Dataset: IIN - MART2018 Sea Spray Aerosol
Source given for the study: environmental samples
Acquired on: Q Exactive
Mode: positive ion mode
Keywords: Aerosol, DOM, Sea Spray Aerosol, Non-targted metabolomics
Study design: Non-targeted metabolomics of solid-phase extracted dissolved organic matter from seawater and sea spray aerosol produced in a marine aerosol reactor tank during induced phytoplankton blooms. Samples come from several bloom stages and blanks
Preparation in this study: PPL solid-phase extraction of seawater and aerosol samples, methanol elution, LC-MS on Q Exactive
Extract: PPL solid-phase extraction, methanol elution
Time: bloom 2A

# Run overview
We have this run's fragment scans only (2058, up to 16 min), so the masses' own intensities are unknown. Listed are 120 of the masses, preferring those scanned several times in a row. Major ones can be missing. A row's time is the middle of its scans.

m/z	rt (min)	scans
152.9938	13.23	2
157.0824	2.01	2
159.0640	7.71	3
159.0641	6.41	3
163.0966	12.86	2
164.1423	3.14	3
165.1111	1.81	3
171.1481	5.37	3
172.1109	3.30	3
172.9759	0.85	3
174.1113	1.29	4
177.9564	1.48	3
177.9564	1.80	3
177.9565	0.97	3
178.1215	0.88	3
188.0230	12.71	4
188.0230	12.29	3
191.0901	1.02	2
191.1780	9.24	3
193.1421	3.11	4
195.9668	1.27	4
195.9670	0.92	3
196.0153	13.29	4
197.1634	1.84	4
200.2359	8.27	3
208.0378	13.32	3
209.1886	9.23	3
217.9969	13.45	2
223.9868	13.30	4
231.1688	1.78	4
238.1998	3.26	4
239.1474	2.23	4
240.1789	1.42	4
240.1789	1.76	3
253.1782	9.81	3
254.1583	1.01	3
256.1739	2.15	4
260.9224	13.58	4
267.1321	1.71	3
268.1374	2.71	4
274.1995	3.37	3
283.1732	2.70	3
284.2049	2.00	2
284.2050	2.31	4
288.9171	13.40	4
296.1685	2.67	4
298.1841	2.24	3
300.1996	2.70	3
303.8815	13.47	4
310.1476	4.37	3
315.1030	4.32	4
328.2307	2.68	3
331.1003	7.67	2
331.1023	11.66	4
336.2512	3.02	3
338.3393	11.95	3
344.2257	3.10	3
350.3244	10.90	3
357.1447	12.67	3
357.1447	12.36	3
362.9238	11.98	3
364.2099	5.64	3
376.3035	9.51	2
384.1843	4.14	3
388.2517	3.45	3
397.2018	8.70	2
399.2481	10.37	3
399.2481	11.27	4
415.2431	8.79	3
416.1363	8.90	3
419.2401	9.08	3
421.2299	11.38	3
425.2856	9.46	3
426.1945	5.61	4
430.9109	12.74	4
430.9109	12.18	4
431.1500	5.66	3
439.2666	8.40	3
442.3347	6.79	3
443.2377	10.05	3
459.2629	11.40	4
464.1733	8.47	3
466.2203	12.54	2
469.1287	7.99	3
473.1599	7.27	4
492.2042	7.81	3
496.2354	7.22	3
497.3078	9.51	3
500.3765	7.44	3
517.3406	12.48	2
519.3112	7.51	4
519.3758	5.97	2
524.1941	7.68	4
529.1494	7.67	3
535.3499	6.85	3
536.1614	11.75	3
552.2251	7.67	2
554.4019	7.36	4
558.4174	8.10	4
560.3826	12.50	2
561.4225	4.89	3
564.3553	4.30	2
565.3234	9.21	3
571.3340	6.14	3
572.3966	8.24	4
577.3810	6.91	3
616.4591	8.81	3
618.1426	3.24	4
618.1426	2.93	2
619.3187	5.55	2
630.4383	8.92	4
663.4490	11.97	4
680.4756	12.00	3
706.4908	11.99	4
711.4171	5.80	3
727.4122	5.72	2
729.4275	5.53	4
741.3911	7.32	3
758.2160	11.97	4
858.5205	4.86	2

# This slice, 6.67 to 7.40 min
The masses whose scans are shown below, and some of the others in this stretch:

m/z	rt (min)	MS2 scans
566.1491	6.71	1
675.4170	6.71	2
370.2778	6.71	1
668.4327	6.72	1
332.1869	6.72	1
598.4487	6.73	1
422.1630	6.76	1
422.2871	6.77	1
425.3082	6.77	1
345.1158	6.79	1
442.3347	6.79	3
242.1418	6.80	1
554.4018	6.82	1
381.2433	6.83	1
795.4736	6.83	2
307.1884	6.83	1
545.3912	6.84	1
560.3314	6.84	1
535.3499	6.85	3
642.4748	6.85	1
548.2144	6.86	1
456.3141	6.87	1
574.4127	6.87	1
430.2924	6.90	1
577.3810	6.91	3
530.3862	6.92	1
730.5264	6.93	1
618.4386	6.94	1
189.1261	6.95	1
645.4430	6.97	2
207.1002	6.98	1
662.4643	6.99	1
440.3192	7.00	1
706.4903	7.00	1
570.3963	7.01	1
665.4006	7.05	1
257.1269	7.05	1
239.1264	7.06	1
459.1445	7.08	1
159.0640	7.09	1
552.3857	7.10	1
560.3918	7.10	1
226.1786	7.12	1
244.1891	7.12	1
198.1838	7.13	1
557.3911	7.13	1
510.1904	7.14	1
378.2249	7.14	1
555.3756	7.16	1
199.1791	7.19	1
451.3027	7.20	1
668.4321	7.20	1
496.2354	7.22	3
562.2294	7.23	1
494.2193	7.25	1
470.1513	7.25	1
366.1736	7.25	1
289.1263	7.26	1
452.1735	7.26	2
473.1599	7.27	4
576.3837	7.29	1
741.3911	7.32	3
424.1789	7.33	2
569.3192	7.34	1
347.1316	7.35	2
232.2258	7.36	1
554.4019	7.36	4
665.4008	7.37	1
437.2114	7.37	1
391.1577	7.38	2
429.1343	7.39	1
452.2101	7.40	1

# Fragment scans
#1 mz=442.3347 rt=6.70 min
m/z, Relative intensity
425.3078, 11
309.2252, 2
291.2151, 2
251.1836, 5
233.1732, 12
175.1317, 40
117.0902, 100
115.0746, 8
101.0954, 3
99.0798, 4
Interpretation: Likely PPG (7), CC(O)COC(C)COC(C)COC(C)COC(C)COC(C)COC(C)CO (C21H44O8, [M+NH4]+). Estimated probability 0.76. Likely class: Organooxygen compounds.
Possible structures for C21H44O8 [M+NH4]+ (probability):
- PPG (7), CC(O)COC(C)COC(C)COC(C)COC(C)COC(C)COC(C)CO, p=76%
- CC(O)COCC(C)OCC(C)OCC(C)OCC(C)OCC(C)OCC(C)O, p=4%
- not listed, p=20%
Annotated peaks:
- m/z 115.0746 C6H11O2+
- m/z 117.0902 C6H13O2+
- m/z 175.1317 C9H19O3+
- m/z 233.1732 C12H25O4+
- m/z 251.1836 C12H27O5+ (loss of C9H21NO3)
- m/z 425.3078 C21H45O8+ (loss of NH3)

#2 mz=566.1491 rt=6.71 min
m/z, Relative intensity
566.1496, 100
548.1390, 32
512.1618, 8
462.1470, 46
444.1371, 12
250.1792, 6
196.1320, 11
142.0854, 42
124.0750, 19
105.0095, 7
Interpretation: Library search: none. Formula: undetermined. Losses from the precursor: H2O to 548.1390. Low-mass fragments fit 142.0854 C7H12NO2+, 124.0750 C7H10NO+.

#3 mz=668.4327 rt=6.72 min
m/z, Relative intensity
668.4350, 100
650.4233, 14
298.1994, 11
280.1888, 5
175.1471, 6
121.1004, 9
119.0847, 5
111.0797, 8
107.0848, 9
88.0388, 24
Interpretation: The ion is C36H62NO10+. Estimated probability 0.99.
Annotated peaks:
- m/z 88.0388 C3H6NO2+
- m/z 107.0848 C8H11+
- m/z 111.0797 C7H11O+
- m/z 119.0847 C9H11+
- m/z 121.1004 C9H13+
- m/z 175.1471 C13H19+
- m/z 280.1888 C16H26NO3+
- m/z 298.1994 C16H28NO4+
- m/z 650.4233 C36H60NO9+ (loss of H2O)
- m/z 668.4350 C36H62NO10+ (precursor)

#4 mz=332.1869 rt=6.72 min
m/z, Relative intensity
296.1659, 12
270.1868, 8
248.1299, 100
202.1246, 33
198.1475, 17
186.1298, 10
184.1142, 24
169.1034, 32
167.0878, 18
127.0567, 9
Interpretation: C16H30NO4S+; most likely C16H29NO4S as [M+H]+. No structure assigned. Estimated probability 0.91.
Annotated peaks:
- m/z 127.0567 C7H11S+
- m/z 167.0878 C10H15S+ (loss of C6H15NO4)
- m/z 169.1034 C10H17S+ (loss of C6H13NO4)
- m/z 184.1142 C10H18NS+ (loss of C6H12O4)
- m/z 186.1298 C10H20NS+ (loss of C6H10O4)
- m/z 198.1475 C11H20NO2+ (loss of C5H10O2S)
- m/z 202.1246 C10H20NOS+ (loss of C6H10O3)
- m/z 248.1299 C11H22NO3S+ (loss of C5H8O)
- m/z 270.1868 C15H28NOS+ (loss of CH2O3)
- m/z 296.1659 C16H26NO2S+ (loss of 2 H2O)

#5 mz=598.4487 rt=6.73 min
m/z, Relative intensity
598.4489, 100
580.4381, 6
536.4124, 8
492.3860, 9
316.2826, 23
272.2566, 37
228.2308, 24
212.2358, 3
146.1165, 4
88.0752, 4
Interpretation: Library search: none. Candidate ion formulas, none certain: C30H64NO10+, score 0.85. If right, neutral C30H63NO10, [M+H]+. Under C30H64NO10+: assigned product ions: 580.4381 C30H62NO9+, 536.4124 C28H58NO8+, 492.3860 C26H54NO7+, 316.2826 C18H38NO3+, 272.2566 C16H34NO2+, 228.2308 C14H30NO+, 212.2358 C14H30N+, 146.1165 C7H16NO2+, 88.0752 C4H10NO+. Losses from the precursor: H2O to 580.4381.

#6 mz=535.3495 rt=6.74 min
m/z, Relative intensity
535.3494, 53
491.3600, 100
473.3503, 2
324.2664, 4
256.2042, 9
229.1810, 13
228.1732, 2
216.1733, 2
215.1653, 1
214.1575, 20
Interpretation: Tentative composition C33H47N2O4+. Estimated probability 0.85.
Annotated peaks:
- m/z 214.1575 C15H20N+
- m/z 229.1810 C16H23N+•
- m/z 256.2042 C18H26N+
- m/z 324.2664 C23H34N+
- m/z 491.3600 C32H47N2O2+ (loss of CO2)
- m/z 535.3494 C33H47N2O4+ (precursor)

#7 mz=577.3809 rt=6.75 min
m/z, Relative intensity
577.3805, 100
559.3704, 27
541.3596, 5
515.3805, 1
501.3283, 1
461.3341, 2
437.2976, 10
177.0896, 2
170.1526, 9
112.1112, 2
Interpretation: Tentative composition C32H53N2O7+. Estimated probability 0.66.
Annotated peaks:
- m/z 112.1112 C7H14N+
- m/z 170.1526 C10H20NO+
- m/z 177.0896 C11H13O2+
- m/z 437.2976 C24H41N2O5+ (loss of C8H12O2)
- m/z 461.3341 C27H45N2O4+ (loss of C5H8O3)
- m/z 501.3283 C29H45N2O5+ (loss of C3H8O2)
- m/z 515.3805 C31H51N2O4+ (loss of CH2O3)
- m/z 541.3596 C32H49N2O5+ (loss of 2 H2O)
- m/z 559.3704 C32H51N2O6+ (loss of H2O)
- m/z 577.3805 C32H53N2O7+ (precursor)

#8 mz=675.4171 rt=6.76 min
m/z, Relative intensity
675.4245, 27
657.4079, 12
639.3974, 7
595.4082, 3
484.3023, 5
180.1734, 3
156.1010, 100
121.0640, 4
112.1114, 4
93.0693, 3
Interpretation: C37H59N2O9+; most likely C37H58N2O9 as [M+H]+. No structure assigned. This ion alone may not settle the call. Estimated probability 0.74.
Annotated peaks:
- m/z 112.1114 C7H14N+
- m/z 156.1010 C8H14NO2+
- m/z 484.3023 C29H42NO5+ (loss of C8H17NO4)
- m/z 639.3974 C37H55N2O7+ (loss of 2 H2O)
- m/z 657.4079 C37H57N2O8+ (loss of H2O)
- m/z 675.4245 C37H59N2O9+ (precursor)

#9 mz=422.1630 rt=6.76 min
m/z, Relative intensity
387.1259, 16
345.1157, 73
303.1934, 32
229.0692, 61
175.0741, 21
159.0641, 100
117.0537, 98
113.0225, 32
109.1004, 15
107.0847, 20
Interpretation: The ion is C17H28NO11+. Estimated probability 0.99. Likely class: Glycerolipids.
Annotated peaks:
- m/z 107.0847 C8H11+
- m/z 109.1004 C8H13+
- m/z 113.0225 C5H5O3+
- m/z 117.0537 C5H9O3+
- m/z 159.0641 C7H11O4+
- m/z 175.0741 C11H11O2+
- m/z 229.0692 C10H13O6+ (loss of C7H15NO5)
- m/z 345.1157 C15H21O9+ (loss of C2H7NO2)
- m/z 387.1259 C17H23O10+ (loss of H2O + NH3)

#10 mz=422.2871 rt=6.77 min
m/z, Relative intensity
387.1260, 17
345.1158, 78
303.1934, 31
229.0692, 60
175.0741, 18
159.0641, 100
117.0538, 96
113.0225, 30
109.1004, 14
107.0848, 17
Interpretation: The ion is C24H40NO5+. Estimated probability 0.98.
Annotated peaks:
- m/z 107.0848 C8H11+
- m/z 109.1004 C8H13+
- m/z 113.0225 C5H5O3+
- m/z 117.0538 C5H9O3+
- m/z 159.0641 C7H11O4+
- m/z 175.0741 C11H11O2+
- m/z 303.1934 C19H27O3+ (loss of C5H13NO2)

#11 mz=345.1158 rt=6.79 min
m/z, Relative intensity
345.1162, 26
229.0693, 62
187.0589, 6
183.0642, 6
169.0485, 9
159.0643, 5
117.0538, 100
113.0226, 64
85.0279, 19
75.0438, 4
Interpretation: Tentative composition C15H21O9+. Estimated probability 0.65.
Annotated peaks:
- m/z 75.0438 C3H7O2+
- m/z 85.0279 C4H5O2+
- m/z 113.0226 C5H5O3+
- m/z 117.0538 C5H9O3+
- m/z 159.0643 C7H11O4+ (loss of C8H10O5)
- m/z 169.0485 C8H9O4+ (loss of C7H12O5)
- m/z 183.0642 C9H11O4+ (loss of C6H10O5)
- m/z 187.0589 C8H11O5+ (loss of C7H10O4)
- m/z 229.0693 C10H13O6+ (loss of C5H8O3)
- m/z 345.1162 C15H21O9+ (precursor)

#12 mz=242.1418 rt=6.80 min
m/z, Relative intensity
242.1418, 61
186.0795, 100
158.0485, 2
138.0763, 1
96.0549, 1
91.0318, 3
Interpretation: Likely Terbutryn, CCNc1nc(NC(C)(C)C)nc(SC)n1 (C10H19N5S, [M+H]+). Estimated probability 0.82. Likely class: Triazines.
Possible structures for C10H19N5S [M+H]+ (probability):
- Terbutryn, CCNc1nc(NC(C)(C)C)nc(SC)n1, p=82%
- not listed, p=18%
Annotated peaks:
- m/z 186.0795 C6H12N5S+ (*Nc1nc(NCC)nc(SC)n1)
- m/z 242.1418 C10H20N5S+ (precursor)

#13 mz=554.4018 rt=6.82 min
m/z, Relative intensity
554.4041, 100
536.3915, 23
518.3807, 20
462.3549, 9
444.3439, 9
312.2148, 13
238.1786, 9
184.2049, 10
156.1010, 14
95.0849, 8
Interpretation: The ion is C31H56NO7+. Estimated probability 0.91.
Annotated peaks:
- m/z 95.0849 C7H11+
- m/z 156.1010 C8H14NO2+
- m/z 184.2049 C12H26N+
- m/z 238.1786 C14H24NO2+
- m/z 312.2148 C17H30NO4+
- m/z 444.3439 C28H46NO3+
- m/z 462.3549 C28H48NO4+ (loss of C3H8O3)
- m/z 518.3807 C31H52NO5+ (loss of 2 H2O)
- m/z 536.3915 C31H54NO6+ (loss of H2O)
- m/z 554.4041 C31H56NO7+ (precursor)

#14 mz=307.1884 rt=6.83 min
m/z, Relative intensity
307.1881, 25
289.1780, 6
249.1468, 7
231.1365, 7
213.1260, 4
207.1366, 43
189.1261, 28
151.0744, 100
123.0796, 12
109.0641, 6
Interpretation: The ion is C18H27O4+. Estimated probability 0.97.
Annotated peaks:
- m/z 109.0641 C7H9O+ (loss of C11H18O3)
- m/z 123.0796 C8H11O+ (loss of C10H16O3)
- m/z 151.0744 C9H11O2+ (loss of C9H16O2)
- m/z 189.1261 C13H17O+ (loss of C5H10O3)
- m/z 207.1366 C13H19O2+ (loss of C5H8O2)
- m/z 213.1260 C15H17O+
- m/z 231.1365 C15H19O2+ (loss of C3H8O2)
- m/z 249.1468 C15H21O3+ (loss of C3H6O)
- m/z 289.1780 C18H25O3+ (loss of H2O)
- m/z 307.1881 C18H27O4+ (precursor)

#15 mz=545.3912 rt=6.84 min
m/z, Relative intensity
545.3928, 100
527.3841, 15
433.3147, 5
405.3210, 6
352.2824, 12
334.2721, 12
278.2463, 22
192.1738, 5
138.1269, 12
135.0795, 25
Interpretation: Tentative composition C32H53N2O5+. Estimated probability 0.85.
Annotated peaks:
- m/z 135.0795 C9H11O+
- m/z 138.1269 C9H16N+
- m/z 192.1738 C13H22N+
- m/z 278.2463 C18H32NO+
- m/z 334.2721 C21H36NO2+
- m/z 352.2824 C21H38NO3+ (loss of C11H15NO2)
- m/z 405.3210 C25H43NO3+•
- m/z 433.3147 C26H43NO4+•
- m/z 545.3928 C32H53N2O5+ (precursor)

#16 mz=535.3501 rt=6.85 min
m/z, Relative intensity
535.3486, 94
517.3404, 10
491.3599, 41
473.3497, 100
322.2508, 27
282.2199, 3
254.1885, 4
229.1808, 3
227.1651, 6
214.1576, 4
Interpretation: Tentative composition C33H47N2O4+. Estimated probability 0.53.
Annotated peaks:
- m/z 322.2508 C23H32N+
- m/z 473.3497 C32H45N2O+ (loss of CH2O3)
- m/z 491.3599 C32H47N2O2+ (loss of CO2)
- m/z 517.3404 C33H45N2O3+ (loss of H2O)
- m/z 535.3486 C33H47N2O4+ (precursor)

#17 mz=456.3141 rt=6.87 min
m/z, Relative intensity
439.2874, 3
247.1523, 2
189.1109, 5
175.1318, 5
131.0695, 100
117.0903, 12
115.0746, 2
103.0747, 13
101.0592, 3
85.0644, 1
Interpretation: C21H46NO9+; most likely C21H42O9 as [M+NH4]+. No structure assigned. Estimated probability 0.99. Likely class: Organooxygen compounds.
Possible structures for C21H42O9 [M+NH4]+ (probability):
- CC(O)COC(C)COC(C)COC(C)COC(C)COC(C)COC(C)C(=O)O (in silico), p=19%
- CC(O)COC(C)COC(C)COC(C)COC(C)COC(C)COCCC(=O)O, p=8%
- not listed, p=73%
Annotated peaks:
- m/z 103.0747 C5H11O2+
- m/z 117.0903 C6H13O2+
- m/z 131.0695 C6H11O3+
- m/z 175.1318 C9H19O3+
- m/z 189.1109 C9H17O4+

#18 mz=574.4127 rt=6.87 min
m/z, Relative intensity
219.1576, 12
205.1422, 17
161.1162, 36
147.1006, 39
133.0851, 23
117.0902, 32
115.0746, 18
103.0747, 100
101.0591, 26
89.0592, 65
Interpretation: C27H60NO11+; most likely C27H56O11 as [M+NH4]+. No structure assigned. Estimated probability 0.97.
Annotated peaks:
- m/z 89.0592 C4H9O2+
- m/z 101.0591 C5H9O2+
- m/z 103.0747 C5H11O2+
- m/z 115.0746 C6H11O2+
- m/z 117.0902 C6H13O2+
- m/z 133.0851 C6H13O3+
- m/z 147.1006 C7H15O3+
- m/z 161.1162 C8H17O3+
- m/z 205.1422 C10H21O4+
- m/z 219.1576 C11H23O4+

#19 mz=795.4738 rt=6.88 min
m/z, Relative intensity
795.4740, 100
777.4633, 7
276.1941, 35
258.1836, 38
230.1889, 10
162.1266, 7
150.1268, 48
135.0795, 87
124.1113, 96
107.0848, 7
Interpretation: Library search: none. Formula: undetermined. Low-mass fragments fit 162.1266 C11H16N+, 150.1268 C10H16N+, 135.0795 C9H11O+, 124.1113 C8H14N+, 107.0848 C8H11+.

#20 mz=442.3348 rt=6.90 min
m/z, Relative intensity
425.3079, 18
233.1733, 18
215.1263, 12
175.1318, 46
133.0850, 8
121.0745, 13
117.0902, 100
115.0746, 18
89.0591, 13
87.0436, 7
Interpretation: Likely PPG (7), CC(O)COC(C)COC(C)COC(C)COC(C)COC(C)COC(C)CO (C21H44O8, [M+NH4]+). Estimated probability 0.73. Likely class: Organooxygen compounds.
Possible structures for C21H44O8 [M+NH4]+ (probability):
- PPG (7), CC(O)COC(C)COC(C)COC(C)COC(C)COC(C)COC(C)CO, p=73%
- CC(O)COCC(C)OCC(C)OCC(C)OCC(C)OCC(C)OCC(C)O, p=4%
- not listed, p=23%
Annotated peaks:
- m/z 87.0436 C4H7O2+
- m/z 89.0591 C4H9O2+ (*COC(C)CO)
- m/z 115.0746 C6H11O2+
- m/z 117.0902 C6H13O2+
- m/z 133.0850 C6H13O3+
- m/z 175.1318 C9H19O3+
- m/z 215.1263 C11H19O4+
- m/z 233.1733 C12H25O4+
- m/z 425.3079 C21H45O8+ (loss of NH3)

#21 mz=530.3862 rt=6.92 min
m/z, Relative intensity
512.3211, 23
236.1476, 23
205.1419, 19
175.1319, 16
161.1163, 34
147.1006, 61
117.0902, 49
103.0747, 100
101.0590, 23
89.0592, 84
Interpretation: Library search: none. Formula: undetermined. Low-mass fragments fit 161.1163 C8H17O3+, 147.1006 C7H15O3+, 117.0902 C6H13O2+, 103.0747 C5H11O2+, 101.0590 C5H9O2+, 89.0592 C4H9O2+. Possible markers: 89.0592 (polyethylene glycol unit).

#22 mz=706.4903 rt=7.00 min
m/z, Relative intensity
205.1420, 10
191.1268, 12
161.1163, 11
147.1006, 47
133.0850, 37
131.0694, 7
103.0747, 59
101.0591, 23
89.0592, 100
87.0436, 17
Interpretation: Tentative composition C33H72NO14+. Estimated probability 0.53.
Annotated peaks:
- m/z 87.0436 C4H7O2+
- m/z 89.0592 C4H9O2+
- m/z 101.0591 C5H9O2+
- m/z 103.0747 C5H11O2+
- m/z 131.0694 C6H11O3+
- m/z 133.0850 C6H13O3+
- m/z 147.1006 C7H15O3+
- m/z 161.1163 C8H17O3+
- m/z 191.1268 C9H19O4+
- m/z 205.1420 C10H21O4+

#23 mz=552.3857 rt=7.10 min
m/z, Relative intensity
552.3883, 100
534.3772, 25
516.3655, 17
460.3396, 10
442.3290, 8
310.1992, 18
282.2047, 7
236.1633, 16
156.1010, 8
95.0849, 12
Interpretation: The ion is C31H54NO7+. Estimated probability 0.94.
Annotated peaks:
- m/z 95.0849 C7H11+
- m/z 156.1010 C8H14NO2+
- m/z 236.1633 C14H22NO2+
- m/z 282.2047 C16H28NO3+
- m/z 310.1992 C17H28NO4+
- m/z 442.3290 C28H44NO3+
- m/z 460.3396 C28H46NO4+ (loss of C3H8O3)
- m/z 516.3655 C31H50NO5+ (loss of 2 H2O)
- m/z 552.3883 C31H54NO7+ (precursor)

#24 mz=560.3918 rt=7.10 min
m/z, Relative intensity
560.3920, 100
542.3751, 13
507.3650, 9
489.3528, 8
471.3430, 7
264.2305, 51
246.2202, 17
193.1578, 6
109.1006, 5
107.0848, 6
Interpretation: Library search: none. Candidate ion formulas, none certain: C33H54NO6+, score 0.56. Under C33H54NO6+: fragment formulas: 507.3650 C30H51O6+, 489.3528 C30H49O5+, 471.3430 C30H47O4+, 264.2305 C17H30NO+, 246.2202 C17H28N+, 193.1578 C13H21O+, 109.1006 C8H13+, 107.0848 C8H11+.

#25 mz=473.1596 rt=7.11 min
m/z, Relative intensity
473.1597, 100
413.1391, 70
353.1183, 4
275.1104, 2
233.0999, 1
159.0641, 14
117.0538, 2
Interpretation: [M+Na]+ of C19H30O12; a weak lead is CC(=O)OCC(COC(C)=O)OCC(COC(COC(C)=O)COC(C)=O)OC(C)=O or something close to it. Estimated probability 0.51.
Possible structures for C19H30O12 [M+Na]+ (probability):
- CC(=O)OCC(COC(C)=O)OCC(COC(COC(C)=O)COC(C)=O)OC(C)=O, p=23%
- CC(=O)OCC(COCC(COC(C)=O)OC(COC(C)=O)COC(C)=O)OC(C)=O, p=12%
- CC(=O)OCC(COCC(COCC(COC(C)=O)OC(C)=O)OC(C)=O)OC(C)=O (in silico), p=3%
- CC(=O)OCC(COCC(COC(C)=O)OC(C)=O)OCC(COC(C)=O)OC(C)=O (in silico), p=3%
- not listed, p=59%
Annotated peaks:
- m/z 159.0641 C7H11O4+
- m/z 353.1183 C15H22NaO8+ (loss of C4H8O4)
- m/z 413.1391 C17H26NaO10+ (loss of C2H4O2)
- m/z 473.1597 C19H30NaO12+ (precursor)

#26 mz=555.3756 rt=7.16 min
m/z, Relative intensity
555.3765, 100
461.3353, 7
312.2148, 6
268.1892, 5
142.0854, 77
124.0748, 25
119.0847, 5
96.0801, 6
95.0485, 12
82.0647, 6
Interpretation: Tentative composition C33H51N2O5+. Estimated probability 0.65.
Annotated peaks:
- m/z 82.0647 C5H8N+
- m/z 95.0485 C6H7O+
- m/z 96.0801 C6H10N+
- m/z 119.0847 C9H11+
- m/z 124.0748 C7H10NO+
- m/z 142.0854 C7H12NO2+
- m/z 268.1892 C15H26NO3+
- m/z 312.2148 C17H30NO4+
- m/z 461.3353 C27H45N2O4+ (loss of C6H6O)
- m/z 555.3765 C33H51N2O5+ (precursor)

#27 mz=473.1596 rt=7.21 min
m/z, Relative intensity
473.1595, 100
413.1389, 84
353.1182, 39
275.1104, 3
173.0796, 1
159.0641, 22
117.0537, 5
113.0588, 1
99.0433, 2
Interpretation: [M+Na]+ of C19H30O12; a weak lead is CC(=O)OCC(COC(C)=O)OCC(COC(COC(C)=O)COC(C)=O)OC(C)=O or something close to it. Estimated probability 0.51.
Possible structures for C19H30O12 [M+Na]+ (probability):
- CC(=O)OCC(COC(C)=O)OCC(COC(COC(C)=O)COC(C)=O)OC(C)=O, p=23%
- CC(=O)OCC(COCC(COC(C)=O)OC(COC(C)=O)COC(C)=O)OC(C)=O, p=12%
- CC(=O)OCC(COCC(COCC(COC(C)=O)OC(C)=O)OC(C)=O)OC(C)=O (in silico), p=3%
- CC(=O)OCC(COCC(COC(C)=O)OC(C)=O)OCC(COC(C)=O)OC(C)=O (in silico), p=3%
- not listed, p=59%
Annotated peaks:
- m/z 117.0537 C5H9O3+
- m/z 159.0641 C7H11O4+
- m/z 353.1182 C15H22NaO8+ (loss of C4H8O4)
- m/z 413.1389 C17H26NaO10+ (loss of C2H4O2)
- m/z 473.1595 C19H30NaO12+ (precursor)

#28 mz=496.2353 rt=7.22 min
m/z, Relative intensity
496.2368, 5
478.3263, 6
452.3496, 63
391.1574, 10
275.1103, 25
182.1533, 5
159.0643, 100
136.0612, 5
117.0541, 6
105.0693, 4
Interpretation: C21H38NO12+; most likely C21H34O12 as [M+NH4]+. No structure assigned. Estimated probability 0.90.
Annotated peaks:
- m/z 105.0693 C8H9+
- m/z 117.0541 C5H9O3+
- m/z 159.0643 C7H11O4+
- m/z 182.1533 C11H20NO+
- m/z 275.1103 C12H19O7+
- m/z 391.1574 C17H27O10+ (loss of C4H11NO2)
- m/z 496.2368 C21H38NO12+ (precursor)

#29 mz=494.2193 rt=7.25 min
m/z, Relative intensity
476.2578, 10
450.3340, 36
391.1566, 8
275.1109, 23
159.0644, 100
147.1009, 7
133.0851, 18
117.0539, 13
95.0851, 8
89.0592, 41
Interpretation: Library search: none. Formula: undetermined. Low-mass fragments fit 159.0644 C7H11O4+, 147.1009 C7H15O3+, 133.0851 C6H13O3+, 117.0539 C5H9O3+, 95.0851 C7H11+, 89.0592 C4H9O2+. Possible markers: 133.0851 (polyethylene glycol unit), 89.0592 (polyethylene glycol unit).

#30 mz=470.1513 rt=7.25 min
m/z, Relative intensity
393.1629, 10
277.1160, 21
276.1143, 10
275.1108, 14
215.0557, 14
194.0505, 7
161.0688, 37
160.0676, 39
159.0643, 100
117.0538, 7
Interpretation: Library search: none. Formula: undetermined. Low-mass fragments fit 159.0643 C7H11O4+, 117.0538 C5H9O3+.

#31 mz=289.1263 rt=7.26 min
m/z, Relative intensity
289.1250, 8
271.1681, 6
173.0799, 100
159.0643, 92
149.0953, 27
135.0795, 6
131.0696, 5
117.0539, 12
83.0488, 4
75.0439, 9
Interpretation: The ion is C13H21O7+. Estimated probability 0.94.
Annotated peaks:
- m/z 75.0439 C3H7O2+
- m/z 83.0488 C5H7O+
- m/z 117.0539 C5H9O3+ (loss of C8H12O4)
- m/z 131.0696 C6H11O3+ (loss of C7H10O4)
- m/z 135.0795 C9H11O+ (loss of C4H10O6)
- m/z 149.0953 C10H13O+ (loss of C3H8O6)
- m/z 159.0643 C7H11O4+ (loss of C6H10O3)
- m/z 173.0799 C8H13O4+ (loss of C5H8O3)
- m/z 289.1250 C13H21O7+ (precursor)

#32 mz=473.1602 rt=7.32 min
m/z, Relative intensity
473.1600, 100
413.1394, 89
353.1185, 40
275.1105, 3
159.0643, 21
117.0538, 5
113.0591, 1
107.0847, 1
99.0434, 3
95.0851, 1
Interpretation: [M+Na]+ of C19H30O12; a weak lead is CC(=O)OCC(COC(C)=O)OCC(COC(COC(C)=O)COC(C)=O)OC(C)=O or something close to it. Estimated probability 0.51. Likely class: Carboxylic acids and derivatives.
Possible structures for C19H30O12 [M+Na]+ (probability):
- CC(=O)OCC(COC(C)=O)OCC(COC(COC(C)=O)COC(C)=O)OC(C)=O, p=23%
- CC(=O)OCC(COCC(COC(C)=O)OC(COC(C)=O)COC(C)=O)OC(C)=O, p=12%
- CC(=O)OCC(COCC(COCC(COC(C)=O)OC(C)=O)OC(C)=O)OC(C)=O (in silico), p=3%
- CC(=O)OCC(COCC(COC(C)=O)OC(C)=O)OCC(COC(C)=O)OC(C)=O (in silico), p=3%
- not listed, p=59%
Annotated peaks:
- m/z 117.0538 C5H9O3+
- m/z 159.0643 C7H11O4+
- m/z 353.1185 C15H22NaO8+ (loss of C4H8O4)
- m/z 413.1394 C17H26NaO10+ (loss of C2H4O2)
- m/z 473.1600 C19H30NaO12+ (precursor)

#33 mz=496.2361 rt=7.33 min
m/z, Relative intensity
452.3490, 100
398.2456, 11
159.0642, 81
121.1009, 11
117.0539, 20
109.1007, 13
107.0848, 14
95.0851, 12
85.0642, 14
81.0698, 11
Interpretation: C21H38NO12+; most likely C21H34O12 as [M+NH4]+. No structure assigned. Estimated probability 0.92.
Annotated peaks:
- m/z 81.0698 C6H9+
- m/z 85.0642 C5H9O+
- m/z 95.0851 C7H11+
- m/z 107.0848 C8H11+
- m/z 109.1007 C8H13+
- m/z 117.0539 C5H9O3+
- m/z 121.1009 C9H13+
- m/z 159.0642 C7H11O4+

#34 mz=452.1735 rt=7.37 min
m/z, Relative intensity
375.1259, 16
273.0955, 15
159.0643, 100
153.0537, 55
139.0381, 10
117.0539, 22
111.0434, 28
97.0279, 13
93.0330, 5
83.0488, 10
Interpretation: C18H30NO12+; most likely C18H26O12 as [M+NH4]+. No structure assigned. Estimated probability 0.99.
Possible structures for C18H26O12 [M+NH4]+ (probability):
- [(2S,3R,4R,5R)-2,3,4,5,6-pentaacetyloxyhexyl] acetate, CC(=O)OCC(OC(C)=O)C(OC(C)=O)C(OC(C)=O)C(COC(C)=O)OC(C)=O, p=28%
- [2,3,4-triacetyloxy-2,3-bis(acetyloxymethyl)butyl] acetate, CC(=O)OCC(COC(C)=O)(OC(C)=O)C(COC(C)=O)(COC(C)=O)OC(C)=O, p=7%
- not listed, p=65%
Annotated peaks:
- m/z 83.0488 C5H7O+
- m/z 93.0330 C6H5O+
- m/z 97.0279 C5H5O2+
- m/z 111.0434 C6H7O2+
- m/z 117.0539 C5H9O3+
- m/z 139.0381 C7H7O3+
- m/z 153.0537 C8H9O3+
- m/z 159.0643 C7H11O4+
- m/z 273.0955 C12H17O7+ (loss of C6H13NO5)
- m/z 375.1259 C16H23O10+ (loss of C2H7NO2)

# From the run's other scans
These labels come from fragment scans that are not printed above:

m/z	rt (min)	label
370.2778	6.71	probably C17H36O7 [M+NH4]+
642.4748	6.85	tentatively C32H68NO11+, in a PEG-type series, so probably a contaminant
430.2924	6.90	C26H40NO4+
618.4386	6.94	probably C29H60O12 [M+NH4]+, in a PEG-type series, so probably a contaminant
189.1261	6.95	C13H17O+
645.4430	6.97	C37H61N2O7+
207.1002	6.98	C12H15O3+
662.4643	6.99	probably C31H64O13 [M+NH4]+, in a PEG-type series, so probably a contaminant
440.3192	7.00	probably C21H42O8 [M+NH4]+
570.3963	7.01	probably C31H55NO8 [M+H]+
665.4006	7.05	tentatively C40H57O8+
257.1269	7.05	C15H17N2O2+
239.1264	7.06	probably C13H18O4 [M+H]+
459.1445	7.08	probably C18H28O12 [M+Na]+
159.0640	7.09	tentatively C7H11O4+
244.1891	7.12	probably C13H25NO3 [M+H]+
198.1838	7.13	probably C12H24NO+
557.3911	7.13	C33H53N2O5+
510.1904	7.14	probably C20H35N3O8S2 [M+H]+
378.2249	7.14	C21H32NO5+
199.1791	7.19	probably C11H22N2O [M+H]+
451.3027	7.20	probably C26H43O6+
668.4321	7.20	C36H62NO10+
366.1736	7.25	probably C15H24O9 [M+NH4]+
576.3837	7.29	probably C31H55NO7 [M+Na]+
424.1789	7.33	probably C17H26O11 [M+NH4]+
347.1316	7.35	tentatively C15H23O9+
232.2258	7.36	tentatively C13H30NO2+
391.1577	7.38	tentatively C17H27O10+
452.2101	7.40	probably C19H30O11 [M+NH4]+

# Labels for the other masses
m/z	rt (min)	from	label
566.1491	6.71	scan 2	no label
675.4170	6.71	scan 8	probably C37H58N2O9 [M+H]+
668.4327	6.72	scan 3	C36H62NO10+
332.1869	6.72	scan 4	probably C16H29NO4S [M+H]+
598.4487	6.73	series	likely a PEG-type polymer or detergent, in a series 44.026 Da apart in neutral mass
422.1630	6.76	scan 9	C17H28NO11+
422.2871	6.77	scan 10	C24H40NO5+
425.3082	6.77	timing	probably [M+H]+ of the molecule that gives 442.3347 (likely PPG (7)), usually a lab contaminant
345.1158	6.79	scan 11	tentatively C15H21O9+
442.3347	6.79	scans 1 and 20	likely PPG (7), C21H44O8 [M+NH4]+, usually a lab contaminant
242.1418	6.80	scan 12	likely Terbutryn, C10H19N5S [M+H]+
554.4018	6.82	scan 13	C31H56NO7+
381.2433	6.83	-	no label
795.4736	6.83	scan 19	no label
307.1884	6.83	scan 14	C18H27O4+
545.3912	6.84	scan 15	tentatively C32H53N2O5+
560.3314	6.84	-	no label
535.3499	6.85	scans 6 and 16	tentatively C33H47N2O4+
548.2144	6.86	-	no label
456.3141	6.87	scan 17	probably C21H42O9 [M+NH4]+
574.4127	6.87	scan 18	probably C27H56O11 [M+NH4]+, in a PEG-type series, so probably a contaminant
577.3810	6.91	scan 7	tentatively C32H53N2O7+
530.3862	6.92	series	likely a PEG-type polymer or detergent, in a series 44.026 Da apart in neutral mass
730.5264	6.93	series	likely a PEG-type polymer or detergent, in a series 44.026 Da apart in neutral mass
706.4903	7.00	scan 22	tentatively C33H72NO14+, in a PEG-type series, so probably a contaminant
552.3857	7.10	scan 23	C31H54NO7+
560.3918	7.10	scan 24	no label
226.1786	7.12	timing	probably [M+H-H2O]+ of the molecule that gives 244.1891 (C13H25NO3)
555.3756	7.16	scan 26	tentatively C33H51N2O5+
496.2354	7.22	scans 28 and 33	probably C21H34O12 [M+NH4]+
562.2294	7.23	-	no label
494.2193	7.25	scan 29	no label
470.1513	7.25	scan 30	no label
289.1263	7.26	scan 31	C13H21O7+
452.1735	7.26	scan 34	probably C18H26O12 [M+NH4]+
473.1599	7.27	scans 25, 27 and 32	tentatively CC(=O)OCC(COC(C)=O)OCC(COC(COC(C)=O)COC(C)=O)OC(C)=O or an isomer, C19H30O12 [M+Na]+, usually a lab contaminant
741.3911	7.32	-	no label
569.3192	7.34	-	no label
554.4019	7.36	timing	probably [M+H]+ of the molecule that gives 576.3837 (C31H55NO7)
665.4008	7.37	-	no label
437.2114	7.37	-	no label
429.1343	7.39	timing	probably [M+Na]+ of the molecule that gives 424.1789 (C17H26O11)

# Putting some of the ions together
- At 6.79 min, 2 masses probably come from one molecule, likely PPG (7) (C21H44O8), usually a lab contaminant: 442.3347 [M+NH4]+ and 425.3082 [M+H]+.
- At 7.12 min, 2 masses probably come from one molecule, C13H25NO3: 244.1891 [M+H]+ and 226.1786 [M+H-H2O]+.
- At 7.29 min, 2 masses probably come from one molecule, C31H55NO7: 576.3837 [M+Na]+ and 554.4019 [M+H]+.
- At 7.33 min, 2 masses probably come from one molecule, C17H26O11: 424.1789 [M+NH4]+ and 429.1343 [M+Na]+.